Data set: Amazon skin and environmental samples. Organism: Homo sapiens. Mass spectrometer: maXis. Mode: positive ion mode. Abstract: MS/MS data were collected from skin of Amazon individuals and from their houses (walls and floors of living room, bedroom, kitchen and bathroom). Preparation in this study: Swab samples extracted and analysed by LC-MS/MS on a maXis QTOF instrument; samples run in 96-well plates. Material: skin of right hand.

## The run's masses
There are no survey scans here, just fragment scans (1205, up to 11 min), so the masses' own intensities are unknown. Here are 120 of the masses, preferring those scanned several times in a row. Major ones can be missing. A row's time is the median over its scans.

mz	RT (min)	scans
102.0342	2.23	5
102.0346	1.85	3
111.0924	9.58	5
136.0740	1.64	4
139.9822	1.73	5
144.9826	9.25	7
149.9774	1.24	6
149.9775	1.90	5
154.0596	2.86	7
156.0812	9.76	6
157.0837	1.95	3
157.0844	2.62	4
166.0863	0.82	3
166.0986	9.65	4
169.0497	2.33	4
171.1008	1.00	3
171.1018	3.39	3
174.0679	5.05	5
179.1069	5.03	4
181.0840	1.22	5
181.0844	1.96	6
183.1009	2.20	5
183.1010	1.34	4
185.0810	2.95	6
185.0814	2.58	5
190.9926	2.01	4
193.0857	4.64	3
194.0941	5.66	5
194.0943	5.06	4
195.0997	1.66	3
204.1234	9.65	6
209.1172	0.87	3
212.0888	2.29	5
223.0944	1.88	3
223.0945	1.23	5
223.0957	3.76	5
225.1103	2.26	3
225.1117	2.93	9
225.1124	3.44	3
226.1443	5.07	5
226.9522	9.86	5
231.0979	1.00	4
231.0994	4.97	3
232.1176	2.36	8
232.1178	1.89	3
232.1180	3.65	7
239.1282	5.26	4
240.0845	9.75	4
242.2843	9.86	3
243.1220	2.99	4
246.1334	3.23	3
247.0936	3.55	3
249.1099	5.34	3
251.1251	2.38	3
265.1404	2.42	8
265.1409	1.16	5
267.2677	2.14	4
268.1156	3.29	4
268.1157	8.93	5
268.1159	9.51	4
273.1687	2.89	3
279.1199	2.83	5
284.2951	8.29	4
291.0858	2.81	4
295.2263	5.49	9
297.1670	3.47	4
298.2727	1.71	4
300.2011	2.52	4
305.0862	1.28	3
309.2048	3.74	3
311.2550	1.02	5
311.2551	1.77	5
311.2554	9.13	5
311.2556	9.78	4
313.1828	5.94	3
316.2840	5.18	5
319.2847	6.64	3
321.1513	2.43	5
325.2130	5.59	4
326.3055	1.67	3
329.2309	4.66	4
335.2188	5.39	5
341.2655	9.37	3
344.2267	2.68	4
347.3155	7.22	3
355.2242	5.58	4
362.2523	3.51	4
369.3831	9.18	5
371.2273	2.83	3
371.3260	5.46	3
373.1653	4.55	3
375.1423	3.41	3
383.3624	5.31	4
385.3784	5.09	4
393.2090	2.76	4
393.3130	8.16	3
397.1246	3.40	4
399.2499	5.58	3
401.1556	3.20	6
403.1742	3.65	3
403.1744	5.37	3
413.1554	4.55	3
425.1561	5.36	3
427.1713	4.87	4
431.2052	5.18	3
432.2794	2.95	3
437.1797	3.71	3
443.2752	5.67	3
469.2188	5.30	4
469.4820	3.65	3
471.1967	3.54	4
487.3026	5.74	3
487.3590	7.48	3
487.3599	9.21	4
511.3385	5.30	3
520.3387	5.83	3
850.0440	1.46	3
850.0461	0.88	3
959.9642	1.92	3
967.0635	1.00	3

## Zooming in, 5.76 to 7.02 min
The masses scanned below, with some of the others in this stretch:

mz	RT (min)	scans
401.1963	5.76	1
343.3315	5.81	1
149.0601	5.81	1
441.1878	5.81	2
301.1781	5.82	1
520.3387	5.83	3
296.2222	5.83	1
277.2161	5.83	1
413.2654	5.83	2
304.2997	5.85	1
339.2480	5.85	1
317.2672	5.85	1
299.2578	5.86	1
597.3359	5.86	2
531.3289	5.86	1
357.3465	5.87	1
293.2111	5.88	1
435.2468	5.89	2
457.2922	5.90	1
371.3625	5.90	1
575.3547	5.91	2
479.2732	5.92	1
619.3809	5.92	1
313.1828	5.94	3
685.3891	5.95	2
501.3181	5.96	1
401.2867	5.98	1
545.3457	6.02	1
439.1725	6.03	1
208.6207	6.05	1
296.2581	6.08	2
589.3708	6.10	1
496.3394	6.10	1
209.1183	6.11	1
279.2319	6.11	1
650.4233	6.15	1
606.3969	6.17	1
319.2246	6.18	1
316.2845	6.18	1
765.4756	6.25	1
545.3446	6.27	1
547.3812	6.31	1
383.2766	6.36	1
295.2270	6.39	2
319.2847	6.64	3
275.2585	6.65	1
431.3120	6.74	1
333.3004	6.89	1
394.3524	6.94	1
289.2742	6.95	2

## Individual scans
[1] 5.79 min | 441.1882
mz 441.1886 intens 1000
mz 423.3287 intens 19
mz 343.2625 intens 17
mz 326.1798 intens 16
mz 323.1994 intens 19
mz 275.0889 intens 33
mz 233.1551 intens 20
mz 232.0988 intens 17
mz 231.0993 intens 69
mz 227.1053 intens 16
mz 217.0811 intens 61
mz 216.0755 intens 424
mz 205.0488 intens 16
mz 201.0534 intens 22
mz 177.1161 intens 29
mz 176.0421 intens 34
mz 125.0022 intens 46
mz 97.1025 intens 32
Tentatively C=CCc1cc(OC)c(OC(C)C(O)c2cc(OC)c(OC)c(OC)c2)c(OC)c1 or a related isomer (C23H30O7, [M+Na]+).
Assigned peaks:
216.0755: C11H13NaO3+•
231.0993: C12H16NaO3+
233.1551: C15H21O2+
275.0889: C13H16NaO5+
441.1886: C23H30NaO7+ precursor
Chance of each structure for C23H30O7 [M+Na]+:
C=CCc1cc(OC)c(OC(C)C(O)c2cc(OC)c(OC)c(OC)c2)c(OC)c1: 43%
CC=Cc1cc(OC)c(OC(C)C(O)c2cc(OC)c(OC)c(OC)c2)c(OC)c1: 22%
C=CCc1cc(OC)c(OC(CO)Cc2cc(OC)c(OC)c(OC)c2)c(OC)c1: 7%
other: 28%

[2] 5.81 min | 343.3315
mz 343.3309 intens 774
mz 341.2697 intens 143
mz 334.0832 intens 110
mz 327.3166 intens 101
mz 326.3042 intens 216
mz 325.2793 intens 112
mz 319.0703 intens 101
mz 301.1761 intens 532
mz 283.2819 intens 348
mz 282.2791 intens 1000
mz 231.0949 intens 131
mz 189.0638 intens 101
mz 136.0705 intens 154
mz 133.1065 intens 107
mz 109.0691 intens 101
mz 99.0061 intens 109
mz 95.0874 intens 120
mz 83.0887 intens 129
Best ion formula, uncertain: C20H43N2O2+. Much of the strong signal is not assigned to this ion.

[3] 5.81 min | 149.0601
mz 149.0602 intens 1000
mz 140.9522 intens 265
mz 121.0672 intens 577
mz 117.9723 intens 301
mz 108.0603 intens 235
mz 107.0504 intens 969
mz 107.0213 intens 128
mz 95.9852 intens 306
Ion C9H9O2+, likely [M+H]+ of C9H8O2; structure open.

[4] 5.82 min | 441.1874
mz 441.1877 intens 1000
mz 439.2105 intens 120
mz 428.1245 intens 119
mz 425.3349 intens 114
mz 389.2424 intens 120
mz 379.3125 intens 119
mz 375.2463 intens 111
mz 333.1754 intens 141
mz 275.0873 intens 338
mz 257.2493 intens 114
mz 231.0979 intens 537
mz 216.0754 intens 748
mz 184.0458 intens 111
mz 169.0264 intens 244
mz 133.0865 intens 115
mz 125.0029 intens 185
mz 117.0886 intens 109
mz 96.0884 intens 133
Composition C23H30NaO7+; not identified further. This scan alone may not settle the call.

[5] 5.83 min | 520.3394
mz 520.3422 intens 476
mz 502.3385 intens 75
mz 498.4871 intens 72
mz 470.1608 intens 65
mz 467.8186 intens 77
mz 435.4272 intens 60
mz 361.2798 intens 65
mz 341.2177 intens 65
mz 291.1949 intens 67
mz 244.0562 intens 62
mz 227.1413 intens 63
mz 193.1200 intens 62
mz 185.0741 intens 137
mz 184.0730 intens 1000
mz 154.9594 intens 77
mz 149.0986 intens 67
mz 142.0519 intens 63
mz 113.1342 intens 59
Tentatively the lipid LPC 18:2 (C26H50NO7P, [M+H]+).
Assigned peaks:
184.0730: C5H15NO4P+
227.1413: C9H24O4P+
520.3422: C26H51NO7P+ precursor

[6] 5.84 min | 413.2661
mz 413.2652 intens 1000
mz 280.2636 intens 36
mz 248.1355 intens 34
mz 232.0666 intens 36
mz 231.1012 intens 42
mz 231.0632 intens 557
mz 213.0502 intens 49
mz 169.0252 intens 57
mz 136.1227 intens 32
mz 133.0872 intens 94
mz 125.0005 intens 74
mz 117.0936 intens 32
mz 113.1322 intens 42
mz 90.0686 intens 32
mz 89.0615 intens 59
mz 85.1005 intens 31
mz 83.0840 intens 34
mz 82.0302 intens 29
Ion C19H42O7P+, likely [M+H]+ of C19H41O7P; structure open. Class: Organic phosphoric acids and derivatives. This scan alone may not settle the call.
Assigned peaks:
85.1005: C6H13+
113.1322: C8H17+
125.0005: C2H6O4P+
169.0252: C4H10O5P+
231.0632: C6H16O7P+
413.2652: C19H42O7P+ precursor
Chance of each structure for C19H41O7P [M+H]+:
2-[2-(2-tridecoxyethoxy)ethoxy]ethyl dihydrogen phosphate, CCCCCCCCCCCCCOCCOCCOCCOP(=O)(O)O: 30%
CC(C)CCCCCCCCCCOCCOCCOCCOP(=O)(O)O: 19%
CCCCCCCCCCCCCOP(=O)(O)OCCOCCOCCO: 3%
other: 48%

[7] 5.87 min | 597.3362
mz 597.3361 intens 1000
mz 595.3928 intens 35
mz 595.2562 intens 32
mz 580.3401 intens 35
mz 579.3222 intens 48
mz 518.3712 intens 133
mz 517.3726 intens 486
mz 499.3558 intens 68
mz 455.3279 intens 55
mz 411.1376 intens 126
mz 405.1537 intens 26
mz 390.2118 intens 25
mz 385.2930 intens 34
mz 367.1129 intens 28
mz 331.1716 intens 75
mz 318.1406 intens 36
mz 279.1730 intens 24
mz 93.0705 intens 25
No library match. No confident formula. Losses from the precursor: H3PO4 to 499.3558. Small ions: 93.0705 C7H9+.

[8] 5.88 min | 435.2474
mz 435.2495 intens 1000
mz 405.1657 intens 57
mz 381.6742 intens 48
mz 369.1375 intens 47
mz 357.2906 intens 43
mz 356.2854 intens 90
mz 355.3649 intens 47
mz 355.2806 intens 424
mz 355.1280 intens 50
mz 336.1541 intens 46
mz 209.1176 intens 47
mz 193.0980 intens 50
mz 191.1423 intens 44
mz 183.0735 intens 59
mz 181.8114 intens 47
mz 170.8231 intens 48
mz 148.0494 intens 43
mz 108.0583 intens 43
Appears at about the same time as scan 6, and together they fit one molecule, C19H41O7P, as [M+H]+ there and [M+Na]+ here. The ion is then C19H41NaO7P+.

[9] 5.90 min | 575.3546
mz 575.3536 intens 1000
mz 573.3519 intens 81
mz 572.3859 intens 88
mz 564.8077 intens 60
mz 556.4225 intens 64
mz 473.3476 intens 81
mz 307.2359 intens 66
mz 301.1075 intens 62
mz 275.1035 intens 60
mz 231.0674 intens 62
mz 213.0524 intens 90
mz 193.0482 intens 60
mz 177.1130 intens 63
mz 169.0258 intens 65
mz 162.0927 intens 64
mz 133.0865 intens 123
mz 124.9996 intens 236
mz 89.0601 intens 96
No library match. No confident formula. Small ions: 133.0865 C6H13O3+, 89.0601 C4H9O2+.

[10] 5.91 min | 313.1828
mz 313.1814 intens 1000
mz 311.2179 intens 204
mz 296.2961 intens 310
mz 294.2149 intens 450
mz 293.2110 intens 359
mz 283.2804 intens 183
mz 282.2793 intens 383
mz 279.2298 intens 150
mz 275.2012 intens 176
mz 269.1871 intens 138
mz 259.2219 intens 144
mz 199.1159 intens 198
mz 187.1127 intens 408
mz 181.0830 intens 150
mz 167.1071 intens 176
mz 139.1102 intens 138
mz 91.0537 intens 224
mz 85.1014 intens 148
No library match. No confident formula. Small ions: 91.0537 C7H7+, 85.1014 C6H13+.

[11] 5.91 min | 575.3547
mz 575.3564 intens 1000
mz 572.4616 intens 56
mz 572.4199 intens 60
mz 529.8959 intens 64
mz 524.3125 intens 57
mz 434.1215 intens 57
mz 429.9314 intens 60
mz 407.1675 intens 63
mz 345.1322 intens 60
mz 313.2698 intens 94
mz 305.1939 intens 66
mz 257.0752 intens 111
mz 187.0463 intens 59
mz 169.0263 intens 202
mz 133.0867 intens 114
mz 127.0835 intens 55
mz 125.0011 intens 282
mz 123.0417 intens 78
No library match. No confident formula. Small ions: 133.0867 C6H13O3+.

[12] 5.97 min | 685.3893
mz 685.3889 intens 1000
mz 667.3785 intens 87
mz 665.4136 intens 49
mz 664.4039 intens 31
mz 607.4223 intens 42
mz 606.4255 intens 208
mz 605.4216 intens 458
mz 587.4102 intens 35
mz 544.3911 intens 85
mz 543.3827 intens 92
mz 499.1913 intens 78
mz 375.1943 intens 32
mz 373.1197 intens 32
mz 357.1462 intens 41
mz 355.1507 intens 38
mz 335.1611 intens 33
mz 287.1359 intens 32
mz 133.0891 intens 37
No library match. No confident formula. Losses from the precursor: H2O to 667.3785, HPO3 to 605.4216.

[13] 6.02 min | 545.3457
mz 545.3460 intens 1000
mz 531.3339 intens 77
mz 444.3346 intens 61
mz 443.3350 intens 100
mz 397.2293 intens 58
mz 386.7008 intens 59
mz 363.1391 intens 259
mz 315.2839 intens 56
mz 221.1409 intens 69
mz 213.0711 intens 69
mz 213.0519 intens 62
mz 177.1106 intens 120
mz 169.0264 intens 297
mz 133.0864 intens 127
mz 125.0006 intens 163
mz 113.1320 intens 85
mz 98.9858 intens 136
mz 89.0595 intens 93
Tentatively CC(C)CCCCCCCCCCOCCOCCOCCOCCOCCOCCOP(=O)(O)O or a related isomer (C25H53O10P, [M+H]+).

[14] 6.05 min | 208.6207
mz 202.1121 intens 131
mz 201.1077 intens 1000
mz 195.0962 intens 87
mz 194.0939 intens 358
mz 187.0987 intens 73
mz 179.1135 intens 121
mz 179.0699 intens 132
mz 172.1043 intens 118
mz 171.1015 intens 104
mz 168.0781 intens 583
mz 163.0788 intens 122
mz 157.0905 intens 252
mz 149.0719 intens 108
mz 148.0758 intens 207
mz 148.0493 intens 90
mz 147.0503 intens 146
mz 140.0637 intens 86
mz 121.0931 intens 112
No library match. No confident formula.

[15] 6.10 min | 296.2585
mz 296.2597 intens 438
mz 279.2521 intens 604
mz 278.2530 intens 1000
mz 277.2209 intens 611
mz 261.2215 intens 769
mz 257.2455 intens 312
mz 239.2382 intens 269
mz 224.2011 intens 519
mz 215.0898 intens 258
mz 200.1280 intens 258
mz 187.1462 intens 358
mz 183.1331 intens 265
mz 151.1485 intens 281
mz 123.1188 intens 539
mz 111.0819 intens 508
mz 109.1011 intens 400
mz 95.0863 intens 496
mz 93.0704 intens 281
Composition C18H34NO2+; not identified further.

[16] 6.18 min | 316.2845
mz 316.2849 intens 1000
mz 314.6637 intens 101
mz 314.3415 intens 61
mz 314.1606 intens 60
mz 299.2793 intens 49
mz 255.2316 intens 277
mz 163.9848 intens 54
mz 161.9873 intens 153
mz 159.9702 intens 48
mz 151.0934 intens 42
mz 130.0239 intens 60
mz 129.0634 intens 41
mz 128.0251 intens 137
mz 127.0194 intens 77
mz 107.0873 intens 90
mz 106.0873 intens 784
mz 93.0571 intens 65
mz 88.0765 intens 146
Ion C18H38NO3+, likely [M+H]+ of C18H37NO3; structure open.
Assigned peaks:
88.0765: C4H10NO+
106.0873: C4H12NO2+
255.2316: C16H31O2+
316.2849: C18H38NO3+ precursor
Chance of each structure for C18H37NO3 [M+H]+:
N,N-bis(2-hydroxyethyl)tetradecanamide, CCCCCCCCCCCCCC(=O)N(CCO)CCO: 31%
other: 69%

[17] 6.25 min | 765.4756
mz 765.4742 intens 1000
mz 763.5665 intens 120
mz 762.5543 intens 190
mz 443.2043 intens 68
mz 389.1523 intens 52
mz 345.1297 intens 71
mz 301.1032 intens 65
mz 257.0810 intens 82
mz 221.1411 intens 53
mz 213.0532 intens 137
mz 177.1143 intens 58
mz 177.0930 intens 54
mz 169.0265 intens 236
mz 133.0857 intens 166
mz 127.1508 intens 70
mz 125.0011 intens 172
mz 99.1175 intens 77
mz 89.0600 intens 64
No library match. No confident formula. Small ions: 99.1175 C7H15+, 89.0600 C4H9O2+.

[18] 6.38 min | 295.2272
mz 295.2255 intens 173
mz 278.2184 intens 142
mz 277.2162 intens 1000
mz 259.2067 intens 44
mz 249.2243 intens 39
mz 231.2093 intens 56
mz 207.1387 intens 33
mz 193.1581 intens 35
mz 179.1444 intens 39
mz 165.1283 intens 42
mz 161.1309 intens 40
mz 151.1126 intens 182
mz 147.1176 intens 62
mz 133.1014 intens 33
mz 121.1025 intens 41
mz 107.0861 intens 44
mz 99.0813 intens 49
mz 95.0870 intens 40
Tentatively the lipid FA 18:3;O (C18H30O3, [M+H]+).
Assigned peaks:
99.0813: C6H11O+
107.0861: C8H11+
147.1176: C11H15+
151.1126: C10H15O+
165.1283: C11H17O+
231.2093: C17H27+
259.2067: C18H27O+
277.2162: C18H29O2+
295.2255: C18H31O3+ precursor

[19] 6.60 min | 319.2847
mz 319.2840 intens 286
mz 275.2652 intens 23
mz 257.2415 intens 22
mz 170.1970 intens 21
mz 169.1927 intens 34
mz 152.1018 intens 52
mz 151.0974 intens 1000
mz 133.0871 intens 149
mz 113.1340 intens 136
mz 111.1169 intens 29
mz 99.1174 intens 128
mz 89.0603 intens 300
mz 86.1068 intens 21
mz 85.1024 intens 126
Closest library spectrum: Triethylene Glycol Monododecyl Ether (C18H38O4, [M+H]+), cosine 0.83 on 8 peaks; too weak to name it. Tentative formulas, best first: C18H39O4+ 0.59. The first would be C18H38O4 as [M+H]+. Under C18H39O4+: assigned product ions: 151.0974 C6H15O4+, 99.1174 C7H15+.

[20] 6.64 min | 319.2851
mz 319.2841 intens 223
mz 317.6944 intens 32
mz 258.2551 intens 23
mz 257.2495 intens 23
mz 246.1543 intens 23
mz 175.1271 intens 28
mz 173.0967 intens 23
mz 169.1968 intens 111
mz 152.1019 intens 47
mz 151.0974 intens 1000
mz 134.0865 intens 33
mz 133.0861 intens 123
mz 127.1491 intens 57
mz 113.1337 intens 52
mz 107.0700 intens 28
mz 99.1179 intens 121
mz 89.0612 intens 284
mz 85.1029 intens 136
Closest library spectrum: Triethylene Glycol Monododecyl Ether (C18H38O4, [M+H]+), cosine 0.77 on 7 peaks; too weak to name it. Tentative formulas, best first: C18H39O4+ 0.46. Small ions: 127.1491 C9H19+, 99.1179 C7H15+.

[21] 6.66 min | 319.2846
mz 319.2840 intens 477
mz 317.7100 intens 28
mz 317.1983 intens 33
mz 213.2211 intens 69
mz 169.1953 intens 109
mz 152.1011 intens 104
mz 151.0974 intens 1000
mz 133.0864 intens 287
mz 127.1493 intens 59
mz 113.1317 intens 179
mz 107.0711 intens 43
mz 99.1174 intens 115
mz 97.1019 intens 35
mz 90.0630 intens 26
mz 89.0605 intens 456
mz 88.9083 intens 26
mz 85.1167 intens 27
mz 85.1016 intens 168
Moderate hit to Triethylene Glycol Monododecyl Ether, CCCCCCCCCCCCOCCOCCOCCO; C18H38O4 as [M+H]+. The formula is firmer than the structure. The spectrum does not place double bonds or branches.
Assigned peaks:
85.1016: C6H13+
97.1019: C7H13+
99.1174: C7H15+
107.0711: C4H11O3+
113.1317: C8H17+
151.0974: C6H15O4+
319.2840: C18H39O4+ precursor

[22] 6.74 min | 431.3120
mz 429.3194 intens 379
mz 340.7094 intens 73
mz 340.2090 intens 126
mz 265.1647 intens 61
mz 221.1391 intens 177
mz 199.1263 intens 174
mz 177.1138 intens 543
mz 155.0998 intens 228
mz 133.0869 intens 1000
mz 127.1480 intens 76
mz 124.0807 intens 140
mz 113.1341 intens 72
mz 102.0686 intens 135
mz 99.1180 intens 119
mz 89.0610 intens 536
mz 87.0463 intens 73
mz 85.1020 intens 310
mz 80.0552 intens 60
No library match. No confident formula. Small ions: 133.0869 C6H13O3+, 127.1480 C9H19+, 85.1020 C6H13+.

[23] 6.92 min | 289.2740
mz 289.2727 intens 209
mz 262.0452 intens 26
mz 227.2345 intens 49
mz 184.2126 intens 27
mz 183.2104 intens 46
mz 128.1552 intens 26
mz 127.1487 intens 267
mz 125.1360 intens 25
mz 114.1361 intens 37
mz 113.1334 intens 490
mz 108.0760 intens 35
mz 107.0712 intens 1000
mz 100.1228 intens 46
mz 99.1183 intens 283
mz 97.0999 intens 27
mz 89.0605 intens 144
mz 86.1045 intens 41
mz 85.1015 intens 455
Ion C17H37O3+, likely [M+H]+ of C17H36O3; structure open.
Assigned peaks:
85.1015: C6H13+
107.0712: C4H11O3+
113.1334: C8H17+
127.1487: C9H19+
183.2104: C13H27+
289.2727: C17H37O3+ precursor
Chance of each structure for C17H36O3 [M+H]+:
2-(2-tridecoxyethoxy)ethanol, CCCCCCCCCCCCCOCCOCCO: 39%
2-[2-(11-methyldodecoxy)ethoxy]ethanol, CC(C)CCCCCCCCCCOCCOCCO: 4%
other: 57%

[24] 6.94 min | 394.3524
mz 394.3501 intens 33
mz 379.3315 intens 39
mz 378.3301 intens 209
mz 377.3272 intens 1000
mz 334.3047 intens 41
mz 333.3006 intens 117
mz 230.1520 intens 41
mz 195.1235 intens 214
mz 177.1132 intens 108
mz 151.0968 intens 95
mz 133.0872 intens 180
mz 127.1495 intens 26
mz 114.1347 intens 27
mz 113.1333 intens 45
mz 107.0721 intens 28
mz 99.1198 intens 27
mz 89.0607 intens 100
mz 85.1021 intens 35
Ion C21H48NO5+, likely [M+NH4]+ of C21H44O5; structure open.
Assigned peaks:
113.1333: C8H17+
151.0968: C6H15O4+
195.1235: C8H19O5+
333.3006: C19H41O4+
377.3272: C21H45O5+
394.3501: C21H48NO5+ precursor
Chance of each structure for C21H44O5 [M+NH4]+:
2-[2-[2-(2-tridecoxyethoxy)ethoxy]ethoxy]ethanol, CCCCCCCCCCCCCOCCOCCOCCOCCO: 24%
2-[2-[2-[2-(11-methyldodecoxy)ethoxy]ethoxy]ethoxy]ethanol, CC(C)CCCCCCCCCCOCCOCCOCCOCCO: 10%
CCCCCCCCCC(C)CCOCCOCCOCCOCCO (in silico): 3%
other: 63%

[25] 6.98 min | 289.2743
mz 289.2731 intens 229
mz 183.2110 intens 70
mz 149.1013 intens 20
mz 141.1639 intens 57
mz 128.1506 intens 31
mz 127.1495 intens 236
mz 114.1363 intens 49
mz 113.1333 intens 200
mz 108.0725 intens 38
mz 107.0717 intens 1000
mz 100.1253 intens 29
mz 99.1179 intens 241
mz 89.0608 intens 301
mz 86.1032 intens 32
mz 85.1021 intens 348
Best ion formula, uncertain: C17H37O3+. This scan alone may not settle the call.

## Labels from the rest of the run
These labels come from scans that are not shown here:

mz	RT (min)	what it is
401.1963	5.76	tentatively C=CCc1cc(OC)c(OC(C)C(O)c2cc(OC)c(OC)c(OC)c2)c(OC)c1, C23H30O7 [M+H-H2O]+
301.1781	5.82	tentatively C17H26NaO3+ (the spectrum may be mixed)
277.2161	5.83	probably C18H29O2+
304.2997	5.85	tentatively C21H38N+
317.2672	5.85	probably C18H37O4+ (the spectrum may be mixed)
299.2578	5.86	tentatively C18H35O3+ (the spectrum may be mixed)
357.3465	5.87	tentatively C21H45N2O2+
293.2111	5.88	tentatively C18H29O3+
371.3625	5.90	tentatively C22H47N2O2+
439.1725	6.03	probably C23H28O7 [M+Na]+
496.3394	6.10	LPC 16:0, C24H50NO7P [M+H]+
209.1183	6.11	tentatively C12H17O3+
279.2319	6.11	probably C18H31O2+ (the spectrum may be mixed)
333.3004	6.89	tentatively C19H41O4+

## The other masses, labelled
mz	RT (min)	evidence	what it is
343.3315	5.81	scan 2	tentatively C20H43N2O2+ (the spectrum may be mixed)
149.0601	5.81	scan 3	probably C9H8O2 [M+H]+
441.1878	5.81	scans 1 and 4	tentatively C=CCc1cc(OC)c(OC(C)C(O)c2cc(OC)c(OC)c(OC)c2)c(OC)c1 or an isomer, C23H30O7 [M+Na]+
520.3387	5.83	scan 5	tentatively LPC 18:2, C26H50NO7P [M+H]+
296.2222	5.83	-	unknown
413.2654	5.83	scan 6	probably C19H41O7P [M+H]+, in a PEG-type series, so probably a contaminant
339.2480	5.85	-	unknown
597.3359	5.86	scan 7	unknown
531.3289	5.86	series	probably a PEG-type polymer or detergent, in a series with steps of C2H4O
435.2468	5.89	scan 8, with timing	probably [M+Na]+ of the molecule that gives 413.2654 (C19H41O7P), in a PEG-type series, so probably a contaminant
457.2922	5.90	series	probably a PEG-type polymer or detergent, in a series with steps of C2H4O
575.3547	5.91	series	probably a PEG-type polymer or detergent, in a series with steps of C2H4O
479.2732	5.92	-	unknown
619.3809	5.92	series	probably a PEG-type polymer or detergent, in a series with steps of C2H4O
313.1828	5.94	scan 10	unknown
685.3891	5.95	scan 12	unknown
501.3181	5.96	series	probably a PEG-type polymer or detergent, in a series with steps of C2H4O
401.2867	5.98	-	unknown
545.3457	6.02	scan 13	tentatively CC(C)CCCCCCCCCCOCCOCCOCCOCCOCCOCCOP(=O)(O)O or an isomer, C25H53O10P [M+H]+, usually a lab contaminant
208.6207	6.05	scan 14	unknown
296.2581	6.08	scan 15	probably C18H34NO2+
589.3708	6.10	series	probably a PEG-type polymer or detergent, in a series with steps of C2H4O
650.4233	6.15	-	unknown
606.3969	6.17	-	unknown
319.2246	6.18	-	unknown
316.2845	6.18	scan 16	probably C18H37NO3 [M+H]+
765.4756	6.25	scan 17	unknown
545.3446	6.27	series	probably a PEG-type polymer or detergent, in a series with steps of C2H4O
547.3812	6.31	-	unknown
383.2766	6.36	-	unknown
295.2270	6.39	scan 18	tentatively FA 18:3;O, C18H30O3 [M+H]+
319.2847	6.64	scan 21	tentatively Triethylene Glycol Monododecyl Ether or an isomer, C18H38O4 [M+H]+, usually a lab contaminant
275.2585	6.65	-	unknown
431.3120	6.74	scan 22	unknown
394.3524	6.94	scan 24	probably C21H44O5 [M+NH4]+
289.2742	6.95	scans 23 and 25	probably C17H36O3 [M+H]+

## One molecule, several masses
- At 5.83 min, 2 masses probably come from one molecule, C19H41O7P, in a PEG-type series, so probably a contaminant: 413.2654 [M+H]+ and 435.2468 [M+Na]+.